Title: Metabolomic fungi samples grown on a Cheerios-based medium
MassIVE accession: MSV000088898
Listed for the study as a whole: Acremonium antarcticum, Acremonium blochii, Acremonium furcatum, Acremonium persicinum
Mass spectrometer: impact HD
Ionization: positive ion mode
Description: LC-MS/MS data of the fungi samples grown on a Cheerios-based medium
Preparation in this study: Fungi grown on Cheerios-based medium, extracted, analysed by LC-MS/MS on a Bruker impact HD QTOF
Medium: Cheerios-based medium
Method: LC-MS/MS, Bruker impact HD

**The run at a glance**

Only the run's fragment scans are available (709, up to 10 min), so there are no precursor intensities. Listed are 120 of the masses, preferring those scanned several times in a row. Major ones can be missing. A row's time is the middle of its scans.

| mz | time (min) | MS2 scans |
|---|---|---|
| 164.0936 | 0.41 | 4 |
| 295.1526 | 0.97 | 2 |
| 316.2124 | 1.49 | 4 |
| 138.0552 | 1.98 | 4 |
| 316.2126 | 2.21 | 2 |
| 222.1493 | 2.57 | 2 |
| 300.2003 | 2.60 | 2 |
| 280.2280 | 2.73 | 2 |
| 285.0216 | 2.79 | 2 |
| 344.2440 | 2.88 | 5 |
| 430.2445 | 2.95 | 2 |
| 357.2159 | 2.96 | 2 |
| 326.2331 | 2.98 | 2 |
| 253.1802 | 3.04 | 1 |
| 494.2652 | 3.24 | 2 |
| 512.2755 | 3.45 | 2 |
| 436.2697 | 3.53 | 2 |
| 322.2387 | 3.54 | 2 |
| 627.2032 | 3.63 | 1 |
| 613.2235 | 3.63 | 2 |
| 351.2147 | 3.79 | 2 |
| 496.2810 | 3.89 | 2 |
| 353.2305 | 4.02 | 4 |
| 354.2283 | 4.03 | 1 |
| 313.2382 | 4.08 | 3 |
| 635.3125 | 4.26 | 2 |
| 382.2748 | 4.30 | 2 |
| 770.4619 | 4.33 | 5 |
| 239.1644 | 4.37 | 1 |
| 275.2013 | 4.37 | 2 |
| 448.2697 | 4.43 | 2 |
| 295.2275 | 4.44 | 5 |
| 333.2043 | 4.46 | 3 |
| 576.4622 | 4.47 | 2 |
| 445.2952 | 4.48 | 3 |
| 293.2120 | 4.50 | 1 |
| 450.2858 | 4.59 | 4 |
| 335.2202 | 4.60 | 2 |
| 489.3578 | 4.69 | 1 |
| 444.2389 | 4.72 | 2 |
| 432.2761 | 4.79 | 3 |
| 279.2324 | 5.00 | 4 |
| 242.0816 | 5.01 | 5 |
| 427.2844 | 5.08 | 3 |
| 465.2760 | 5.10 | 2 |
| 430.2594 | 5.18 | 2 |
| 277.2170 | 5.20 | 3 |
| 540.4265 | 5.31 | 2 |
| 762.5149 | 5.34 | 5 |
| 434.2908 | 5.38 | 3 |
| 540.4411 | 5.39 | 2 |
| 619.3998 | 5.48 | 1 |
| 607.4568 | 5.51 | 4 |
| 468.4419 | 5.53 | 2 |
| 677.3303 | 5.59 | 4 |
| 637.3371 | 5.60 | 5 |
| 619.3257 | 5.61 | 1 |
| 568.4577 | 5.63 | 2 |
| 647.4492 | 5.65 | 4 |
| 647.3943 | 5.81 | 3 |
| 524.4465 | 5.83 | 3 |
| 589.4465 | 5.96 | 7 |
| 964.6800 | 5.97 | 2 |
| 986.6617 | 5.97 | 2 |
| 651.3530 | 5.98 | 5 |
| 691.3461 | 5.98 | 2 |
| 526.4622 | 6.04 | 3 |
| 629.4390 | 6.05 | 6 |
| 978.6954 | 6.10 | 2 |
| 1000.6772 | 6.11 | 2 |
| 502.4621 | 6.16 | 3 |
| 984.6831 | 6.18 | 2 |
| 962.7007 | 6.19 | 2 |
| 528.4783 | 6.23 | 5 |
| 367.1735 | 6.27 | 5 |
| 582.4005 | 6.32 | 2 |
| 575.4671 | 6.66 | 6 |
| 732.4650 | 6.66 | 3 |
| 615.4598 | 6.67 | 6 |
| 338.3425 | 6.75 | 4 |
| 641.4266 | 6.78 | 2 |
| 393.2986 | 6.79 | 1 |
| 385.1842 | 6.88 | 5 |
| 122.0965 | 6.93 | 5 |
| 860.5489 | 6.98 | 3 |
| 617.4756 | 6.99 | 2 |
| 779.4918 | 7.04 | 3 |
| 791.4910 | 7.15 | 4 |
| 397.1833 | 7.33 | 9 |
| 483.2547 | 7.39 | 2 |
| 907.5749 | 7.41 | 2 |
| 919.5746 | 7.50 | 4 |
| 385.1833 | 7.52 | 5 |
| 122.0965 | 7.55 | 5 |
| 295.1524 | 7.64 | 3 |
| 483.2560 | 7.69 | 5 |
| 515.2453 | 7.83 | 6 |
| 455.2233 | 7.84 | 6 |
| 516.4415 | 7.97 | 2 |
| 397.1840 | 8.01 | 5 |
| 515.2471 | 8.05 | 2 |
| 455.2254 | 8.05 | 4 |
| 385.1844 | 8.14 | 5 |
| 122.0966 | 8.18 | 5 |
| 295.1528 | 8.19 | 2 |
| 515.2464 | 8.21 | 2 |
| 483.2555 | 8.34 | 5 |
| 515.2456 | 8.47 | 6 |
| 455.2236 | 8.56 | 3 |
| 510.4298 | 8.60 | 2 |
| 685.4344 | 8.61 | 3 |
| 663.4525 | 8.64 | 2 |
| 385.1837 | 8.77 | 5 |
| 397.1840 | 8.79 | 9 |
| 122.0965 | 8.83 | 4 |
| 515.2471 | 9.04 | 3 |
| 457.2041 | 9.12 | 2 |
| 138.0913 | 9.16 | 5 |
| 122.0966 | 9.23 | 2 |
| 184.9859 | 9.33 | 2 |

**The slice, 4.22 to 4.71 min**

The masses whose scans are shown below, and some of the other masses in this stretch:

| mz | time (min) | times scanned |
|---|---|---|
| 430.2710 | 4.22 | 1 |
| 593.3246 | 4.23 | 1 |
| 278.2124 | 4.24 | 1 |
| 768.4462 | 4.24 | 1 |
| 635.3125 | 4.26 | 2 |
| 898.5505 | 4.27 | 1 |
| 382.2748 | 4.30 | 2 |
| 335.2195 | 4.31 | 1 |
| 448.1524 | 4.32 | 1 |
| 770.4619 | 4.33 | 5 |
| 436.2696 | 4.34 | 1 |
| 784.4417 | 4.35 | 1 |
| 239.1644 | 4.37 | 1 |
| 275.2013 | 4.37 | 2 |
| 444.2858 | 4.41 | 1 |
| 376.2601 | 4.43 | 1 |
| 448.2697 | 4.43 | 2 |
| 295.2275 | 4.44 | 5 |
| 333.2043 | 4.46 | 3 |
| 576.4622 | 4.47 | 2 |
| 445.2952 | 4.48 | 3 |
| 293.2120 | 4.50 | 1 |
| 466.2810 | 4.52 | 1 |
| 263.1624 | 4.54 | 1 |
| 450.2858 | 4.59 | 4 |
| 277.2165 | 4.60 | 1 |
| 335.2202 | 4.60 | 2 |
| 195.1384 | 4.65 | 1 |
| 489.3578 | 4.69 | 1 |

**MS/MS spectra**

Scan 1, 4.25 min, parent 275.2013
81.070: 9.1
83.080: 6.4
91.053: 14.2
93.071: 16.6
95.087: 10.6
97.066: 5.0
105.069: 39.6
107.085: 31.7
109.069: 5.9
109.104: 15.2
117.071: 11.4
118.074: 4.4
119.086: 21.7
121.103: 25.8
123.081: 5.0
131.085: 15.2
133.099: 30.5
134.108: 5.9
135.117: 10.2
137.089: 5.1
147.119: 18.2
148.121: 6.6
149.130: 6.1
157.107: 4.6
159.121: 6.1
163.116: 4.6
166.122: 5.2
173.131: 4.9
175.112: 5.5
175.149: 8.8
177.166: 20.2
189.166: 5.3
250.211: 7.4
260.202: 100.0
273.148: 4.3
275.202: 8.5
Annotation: Composition C18H27O2+; not identified further. Some main peaks are unassigned, so the spectrum may be mixed.

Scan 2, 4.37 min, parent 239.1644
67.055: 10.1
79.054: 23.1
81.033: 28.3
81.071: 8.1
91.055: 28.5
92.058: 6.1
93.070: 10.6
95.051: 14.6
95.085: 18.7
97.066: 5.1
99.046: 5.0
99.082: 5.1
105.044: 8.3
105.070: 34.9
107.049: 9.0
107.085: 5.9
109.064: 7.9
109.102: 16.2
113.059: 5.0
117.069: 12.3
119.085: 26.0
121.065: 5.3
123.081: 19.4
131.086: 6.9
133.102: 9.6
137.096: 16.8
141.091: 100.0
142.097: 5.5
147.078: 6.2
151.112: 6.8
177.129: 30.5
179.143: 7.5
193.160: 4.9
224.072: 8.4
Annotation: Composition C14H23O3+; not identified further.
Peaks: 67.055: C5H7+; 79.054: C6H7+; 81.033: C5H5O+; 81.071: C6H9+; 91.055: C7H7+; 93.070: C7H9+; 95.085: C7H11+; 99.082: C6H11O+; 105.070: C8H9+; 107.049: C7H7O+; 107.085: C8H11+; 109.064: C7H9O+; 109.102: C8H13+; 113.059: C6H9O2+; 119.085: C9H11+; 121.065: C8H9O+; 131.086: C10H11+; 133.102: C10H13+; 137.096: C9H13O+; 141.091: C8H13O2+ (C6H10O lost); 151.112: C10H15O+ (C4H8O2 lost); 177.129: C12H17O+ (C2H6O2 lost); 179.143: C12H19O+ (C2H4O2 lost)

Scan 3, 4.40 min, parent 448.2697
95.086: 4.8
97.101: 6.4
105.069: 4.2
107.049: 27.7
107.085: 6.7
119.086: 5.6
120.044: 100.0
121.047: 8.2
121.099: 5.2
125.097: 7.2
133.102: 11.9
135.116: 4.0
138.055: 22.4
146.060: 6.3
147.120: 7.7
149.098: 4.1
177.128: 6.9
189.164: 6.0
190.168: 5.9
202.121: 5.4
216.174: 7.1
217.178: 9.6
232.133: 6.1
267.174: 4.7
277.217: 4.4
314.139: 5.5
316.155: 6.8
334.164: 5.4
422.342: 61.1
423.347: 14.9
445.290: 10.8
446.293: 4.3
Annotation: Best ion formula, uncertain: C25H38NO6+.
Peaks: 95.086: C7H11+; 97.101: C7H13+; 105.069: C8H9+; 107.049: C7H7O+; 107.085: C8H11+; 119.086: C9H11+; 120.044: C7H6NO+; 125.097: C8H13O+; 133.102: C10H13+; 135.116: C10H15+; 138.055: C7H8NO2+; 146.060: C9H8NO+; 177.128: C12H17O+; 189.164: C14H21+; 216.174: C15H22N+; 232.133: C14H18NO2+; 267.174: C19H23O+; 277.217: C18H29O2+; 316.155: C18H22NO4+; 334.164: C18H24NO5+

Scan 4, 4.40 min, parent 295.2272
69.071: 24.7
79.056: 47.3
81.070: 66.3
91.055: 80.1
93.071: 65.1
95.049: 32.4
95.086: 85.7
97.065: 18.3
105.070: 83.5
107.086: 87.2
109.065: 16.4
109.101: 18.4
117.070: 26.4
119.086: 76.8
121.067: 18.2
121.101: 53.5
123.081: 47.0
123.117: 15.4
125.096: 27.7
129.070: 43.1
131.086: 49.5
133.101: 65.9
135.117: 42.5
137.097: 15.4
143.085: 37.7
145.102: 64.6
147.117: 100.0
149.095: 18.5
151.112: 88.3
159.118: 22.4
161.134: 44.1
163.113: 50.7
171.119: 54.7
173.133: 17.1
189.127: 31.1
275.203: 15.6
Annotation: C18H31O3+; most likely C18H30O3 as [M+H]+. No structure assigned.
Peaks: 69.071: C5H9+; 81.070: C6H9+; 91.055: C7H7+; 93.071: C7H9+; 95.049: C6H7O+; 95.086: C7H11+; 97.065: C6H9O+; 105.070: C8H9+; 107.086: C8H11+; 109.065: C7H9O+; 109.101: C8H13+; 117.070: C9H9+; 119.086: C9H11+; 121.101: C9H13+; 123.117: C9H15+; 125.096: C8H13O+; 129.070: C10H9+; 131.086: C10H11+; 133.101: C10H13+; 135.117: C10H15+; 137.097: C9H13O+; 145.102: C11H13+; 147.117: C11H15+; 151.112: C10H15O+; 159.118: C12H15+; 163.113: C11H15O+

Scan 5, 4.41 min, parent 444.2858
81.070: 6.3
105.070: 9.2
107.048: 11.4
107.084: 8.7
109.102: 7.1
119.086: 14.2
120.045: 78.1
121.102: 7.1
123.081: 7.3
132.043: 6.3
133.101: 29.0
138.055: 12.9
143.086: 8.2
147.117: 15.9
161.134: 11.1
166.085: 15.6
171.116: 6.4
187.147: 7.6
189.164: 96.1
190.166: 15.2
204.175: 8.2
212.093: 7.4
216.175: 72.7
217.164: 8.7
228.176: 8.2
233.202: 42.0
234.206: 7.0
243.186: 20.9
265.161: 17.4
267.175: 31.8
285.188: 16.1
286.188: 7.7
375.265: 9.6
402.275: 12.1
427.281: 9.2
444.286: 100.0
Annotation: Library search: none. Formula: undetermined. Mass differences fit C2H2O to 402.275. Low-mass fragments fit 147.117 C11H15+, 143.086 C11H11+, 133.101 C10H13+, 121.102 C9H13+, 119.086 C9H11+, 109.102 C8H13+, 105.070 C8H9+, 81.070 C6H9+.

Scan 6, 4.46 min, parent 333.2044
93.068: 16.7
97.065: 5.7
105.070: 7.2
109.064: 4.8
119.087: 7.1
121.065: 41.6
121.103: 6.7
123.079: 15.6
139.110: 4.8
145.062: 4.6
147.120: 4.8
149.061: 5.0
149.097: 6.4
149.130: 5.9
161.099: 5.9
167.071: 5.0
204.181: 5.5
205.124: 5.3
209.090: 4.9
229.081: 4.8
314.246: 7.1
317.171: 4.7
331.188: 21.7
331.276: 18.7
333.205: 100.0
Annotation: Best ion formula, uncertain: C18H30NaO4+.
Peaks: 97.065: C6H9O+; 105.070: C8H9+; 121.065: C8H9O+; 139.110: C7H16NaO+; 145.062: C8H10NaO+; 149.061: C9H9O2+; 167.071: C9H11O3+; 333.205: precursor
Ranked candidates for C18H30O4 [M+Na]+: 0.19 Graphostromol E, CC(=O)OCC(C)(C)C(=O)CCC=CC=CC(C)(C)C(C)O; 0.81 not listed

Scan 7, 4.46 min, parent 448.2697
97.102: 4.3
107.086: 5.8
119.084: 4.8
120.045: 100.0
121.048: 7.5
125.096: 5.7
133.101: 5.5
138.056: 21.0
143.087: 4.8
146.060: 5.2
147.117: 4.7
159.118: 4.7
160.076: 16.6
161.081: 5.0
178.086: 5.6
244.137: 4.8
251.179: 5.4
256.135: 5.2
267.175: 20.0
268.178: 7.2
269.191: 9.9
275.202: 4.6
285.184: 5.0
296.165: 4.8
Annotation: Best ion formula, uncertain: C25H38NO6+.
Peaks: 97.102: C7H13+; 107.086: C8H11+; 120.045: C7H6NO+; 125.096: C8H13O+; 133.101: C10H13+; 138.056: C7H8NO2+; 143.087: C11H11+; 146.060: C9H8NO+; 147.117: C11H15+; 160.076: C10H10NO+; 178.086: C10H12NO2+; 251.179: C19H23+; 267.175: C19H23O+; 269.191: C19H25O+; 275.202: C18H27O2+

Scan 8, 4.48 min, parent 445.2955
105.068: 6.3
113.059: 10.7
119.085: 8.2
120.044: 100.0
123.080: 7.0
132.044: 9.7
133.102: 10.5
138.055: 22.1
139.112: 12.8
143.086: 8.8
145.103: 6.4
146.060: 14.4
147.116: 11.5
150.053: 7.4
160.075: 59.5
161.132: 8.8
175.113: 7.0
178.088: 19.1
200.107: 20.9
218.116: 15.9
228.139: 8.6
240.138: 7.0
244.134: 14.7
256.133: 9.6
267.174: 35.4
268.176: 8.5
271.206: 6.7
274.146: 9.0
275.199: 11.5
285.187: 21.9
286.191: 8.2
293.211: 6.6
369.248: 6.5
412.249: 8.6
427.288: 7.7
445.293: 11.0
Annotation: Best ion formula, uncertain: C27H41O5+. A better scan would help confirm this. Some main peaks are unassigned, so the spectrum may be mixed.

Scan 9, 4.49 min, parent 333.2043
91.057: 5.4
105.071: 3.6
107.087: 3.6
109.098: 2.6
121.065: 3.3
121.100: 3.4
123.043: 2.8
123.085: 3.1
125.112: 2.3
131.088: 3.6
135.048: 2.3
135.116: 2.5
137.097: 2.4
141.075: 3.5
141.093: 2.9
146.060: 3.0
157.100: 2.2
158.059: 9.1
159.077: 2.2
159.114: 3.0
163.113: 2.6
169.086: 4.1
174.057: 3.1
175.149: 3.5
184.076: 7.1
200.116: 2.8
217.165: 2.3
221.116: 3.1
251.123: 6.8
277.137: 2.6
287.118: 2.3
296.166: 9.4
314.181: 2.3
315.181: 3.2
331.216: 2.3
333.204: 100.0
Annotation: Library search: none. Formula: undetermined. Low-mass fragments fit 163.113 C11H15O+, 137.097 C9H13O+.

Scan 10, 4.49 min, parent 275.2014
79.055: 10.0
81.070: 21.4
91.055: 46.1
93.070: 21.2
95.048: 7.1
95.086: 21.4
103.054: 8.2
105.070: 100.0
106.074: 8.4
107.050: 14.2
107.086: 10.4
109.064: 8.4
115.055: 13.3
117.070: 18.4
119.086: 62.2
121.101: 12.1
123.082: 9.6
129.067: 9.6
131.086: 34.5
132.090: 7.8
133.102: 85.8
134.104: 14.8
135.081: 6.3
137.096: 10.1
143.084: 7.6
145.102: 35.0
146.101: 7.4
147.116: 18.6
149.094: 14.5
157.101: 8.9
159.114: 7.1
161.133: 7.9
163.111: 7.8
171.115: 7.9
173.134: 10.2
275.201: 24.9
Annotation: Composition C18H27O2+; not identified further. Class: Fatty Acyls.
Peaks: 79.055: C6H7+; 81.070: C6H9+; 91.055: C7H7+; 93.070: C7H9+; 95.086: C7H11+; 103.054: C8H7+; 105.070: C8H9+; 107.050: C7H7O+; 107.086: C8H11+; 109.064: C7H9O+; 115.055: C9H7+; 117.070: C9H9+; 119.086: C9H11+; 121.101: C9H13+; 131.086: C10H11+; 133.102: C10H13+; 135.081: C9H11O+; 137.096: C9H13O+; 145.102: C11H13+; 157.101: C12H13+; 161.133: C12H17+; 163.111: C11H15O+; 173.134: C13H17+; 275.201: precursor

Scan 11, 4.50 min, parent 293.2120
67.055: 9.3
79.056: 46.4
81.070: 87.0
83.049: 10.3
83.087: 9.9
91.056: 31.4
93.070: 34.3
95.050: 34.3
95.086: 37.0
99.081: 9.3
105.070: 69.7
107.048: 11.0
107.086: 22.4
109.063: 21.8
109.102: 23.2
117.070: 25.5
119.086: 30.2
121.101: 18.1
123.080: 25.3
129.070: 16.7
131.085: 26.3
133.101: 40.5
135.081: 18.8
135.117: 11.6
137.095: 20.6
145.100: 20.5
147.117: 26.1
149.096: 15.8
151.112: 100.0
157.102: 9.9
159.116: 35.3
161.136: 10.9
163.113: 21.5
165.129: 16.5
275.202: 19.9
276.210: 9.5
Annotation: Composition C18H29O3+; not identified further.
Peaks: 67.055: C5H7+; 81.070: C6H9+; 83.049: C5H7O+; 93.070: C7H9+; 95.050: C6H7O+; 95.086: C7H11+; 99.081: C6H11O+; 105.070: C8H9+; 107.086: C8H11+; 109.102: C8H13+; 117.070: C9H9+; 119.086: C9H11+; 121.101: C9H13+; 129.070: C10H9+; 131.085: C10H11+; 133.101: C10H13+; 135.081: C9H11O+; 135.117: C10H15+; 147.117: C11H15+; 149.096: C10H13O+; 151.112: C10H15O+; 157.102: C12H13+; 159.116: C12H15+; 275.202: C18H27O2+ (H2O lost)

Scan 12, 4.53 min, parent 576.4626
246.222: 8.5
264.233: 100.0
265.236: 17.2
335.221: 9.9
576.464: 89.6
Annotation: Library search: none. Tentative formulas, best first: C35H62NO5+ 0.81. If C35H62NO5+: fragment formulas: 335.221 C20H31O4+, 264.233 C17H30NO+, 246.222 C17H28N+.

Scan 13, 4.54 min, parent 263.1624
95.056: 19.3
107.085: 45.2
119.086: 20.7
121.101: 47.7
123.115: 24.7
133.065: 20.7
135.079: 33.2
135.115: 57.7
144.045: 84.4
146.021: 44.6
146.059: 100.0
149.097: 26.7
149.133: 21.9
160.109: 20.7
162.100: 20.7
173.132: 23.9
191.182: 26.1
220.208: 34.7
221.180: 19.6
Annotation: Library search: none. Formula: undetermined. Low-mass fragments fit 173.132 C13H17+, 149.133 C11H17+, 107.085 C8H11+.

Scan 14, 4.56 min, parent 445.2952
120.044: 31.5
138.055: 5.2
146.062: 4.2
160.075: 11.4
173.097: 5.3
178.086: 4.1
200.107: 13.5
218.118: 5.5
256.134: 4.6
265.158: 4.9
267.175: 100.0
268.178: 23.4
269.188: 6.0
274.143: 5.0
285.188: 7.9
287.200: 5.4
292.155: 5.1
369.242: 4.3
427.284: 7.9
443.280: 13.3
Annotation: C27H41O5+; most likely C27H40O5 as [M+H]+. No structure assigned.
Peaks: 267.175: C19H23O+; 287.200: C19H27O2+; 369.242: C24H33O3+ (C3H8O2 lost); 427.284: C27H39O4+ (H2O lost)

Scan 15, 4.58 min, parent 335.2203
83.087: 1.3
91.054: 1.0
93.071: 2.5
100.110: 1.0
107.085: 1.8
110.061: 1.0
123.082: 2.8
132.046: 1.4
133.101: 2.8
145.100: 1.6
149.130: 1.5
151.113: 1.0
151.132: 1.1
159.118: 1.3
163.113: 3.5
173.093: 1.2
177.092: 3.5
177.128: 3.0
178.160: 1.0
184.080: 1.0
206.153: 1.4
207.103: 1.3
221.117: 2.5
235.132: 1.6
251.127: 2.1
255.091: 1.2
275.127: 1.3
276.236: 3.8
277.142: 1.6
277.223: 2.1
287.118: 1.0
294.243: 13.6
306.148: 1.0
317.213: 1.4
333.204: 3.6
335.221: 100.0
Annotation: Best ion formula, uncertain: C18H32NaO4+.

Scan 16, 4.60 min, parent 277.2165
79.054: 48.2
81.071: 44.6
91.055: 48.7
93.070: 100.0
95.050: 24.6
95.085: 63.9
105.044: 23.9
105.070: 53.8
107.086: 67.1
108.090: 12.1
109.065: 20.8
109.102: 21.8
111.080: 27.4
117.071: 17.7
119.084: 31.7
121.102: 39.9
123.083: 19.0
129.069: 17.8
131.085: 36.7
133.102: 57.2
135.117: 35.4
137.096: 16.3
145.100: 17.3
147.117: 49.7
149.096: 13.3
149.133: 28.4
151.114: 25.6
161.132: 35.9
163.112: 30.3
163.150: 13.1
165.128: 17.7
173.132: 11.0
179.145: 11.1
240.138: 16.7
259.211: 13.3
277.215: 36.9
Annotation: Composition C18H29O2+; not identified further.
Peaks: 79.054: C6H7+; 91.055: C7H7+; 93.070: C7H9+; 95.050: C6H7O+; 95.085: C7H11+; 105.070: C8H9+; 107.086: C8H11+; 109.065: C7H9O+; 109.102: C8H13+; 111.080: C7H11O+; 121.102: C9H13+; 131.085: C10H11+; 133.102: C10H13+; 135.117: C10H15+; 137.096: C9H13O+; 147.117: C11H15+; 149.096: C10H13O+; 149.133: C11H17+; 161.132: C12H17+; 163.112: C11H15O+; 165.128: C11H17O+; 277.215: precursor

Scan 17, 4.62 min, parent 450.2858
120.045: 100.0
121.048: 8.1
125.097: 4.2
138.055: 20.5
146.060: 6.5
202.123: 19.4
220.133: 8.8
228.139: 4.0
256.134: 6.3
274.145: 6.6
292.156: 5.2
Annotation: C25H40NO6+; most likely C25H39NO6 as [M+H]+. No structure assigned.
Peaks: 120.045: C7H6NO+; 125.097: C8H13O+; 138.055: C7H8NO2+; 146.060: C9H8NO+; 202.123: C13H16NO+; 220.133: C13H18NO2+; 228.139: C15H18NO+; 274.145: C16H20NO3+; 292.156: C16H22NO4+

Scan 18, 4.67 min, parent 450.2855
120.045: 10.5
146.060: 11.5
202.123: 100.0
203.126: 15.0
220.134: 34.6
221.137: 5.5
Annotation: Best ion formula, uncertain: C25H40NO6+.
Peaks: 120.045: C7H6NO+; 146.060: C9H8NO+; 202.123: C13H16NO+; 220.134: C13H18NO2+

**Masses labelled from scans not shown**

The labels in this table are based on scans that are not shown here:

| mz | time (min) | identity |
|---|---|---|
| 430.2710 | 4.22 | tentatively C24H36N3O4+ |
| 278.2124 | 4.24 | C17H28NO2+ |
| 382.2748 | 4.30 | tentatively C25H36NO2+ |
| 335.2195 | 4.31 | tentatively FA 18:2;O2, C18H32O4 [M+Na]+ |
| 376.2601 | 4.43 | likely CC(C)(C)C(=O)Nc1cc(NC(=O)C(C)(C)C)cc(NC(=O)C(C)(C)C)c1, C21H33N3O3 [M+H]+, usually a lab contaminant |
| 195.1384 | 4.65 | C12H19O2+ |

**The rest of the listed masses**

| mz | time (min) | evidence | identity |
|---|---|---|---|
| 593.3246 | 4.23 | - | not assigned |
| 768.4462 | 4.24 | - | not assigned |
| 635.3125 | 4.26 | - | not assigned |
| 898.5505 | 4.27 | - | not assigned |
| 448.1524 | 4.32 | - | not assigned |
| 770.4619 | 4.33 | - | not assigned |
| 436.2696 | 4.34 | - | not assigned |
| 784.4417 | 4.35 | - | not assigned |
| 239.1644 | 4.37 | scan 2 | C14H23O3+ |
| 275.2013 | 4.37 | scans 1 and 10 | probably C18H27O2+ (the spectrum may be mixed) |
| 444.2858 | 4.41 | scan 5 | not assigned |
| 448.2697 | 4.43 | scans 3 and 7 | tentatively C25H38NO6+ |
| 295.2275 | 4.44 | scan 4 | probably C18H30O3 [M+H]+ |
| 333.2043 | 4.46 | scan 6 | tentatively C18H30NaO4+ |
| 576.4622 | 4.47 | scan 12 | not assigned |
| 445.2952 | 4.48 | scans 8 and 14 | probably C27H40O5 [M+H]+ |
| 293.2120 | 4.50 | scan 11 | C18H29O3+ |
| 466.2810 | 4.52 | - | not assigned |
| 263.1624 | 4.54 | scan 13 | not assigned |
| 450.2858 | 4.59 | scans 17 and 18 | probably C25H39NO6 [M+H]+ |
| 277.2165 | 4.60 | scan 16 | C18H29O2+ |
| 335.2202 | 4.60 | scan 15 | tentatively C18H32NaO4+ |
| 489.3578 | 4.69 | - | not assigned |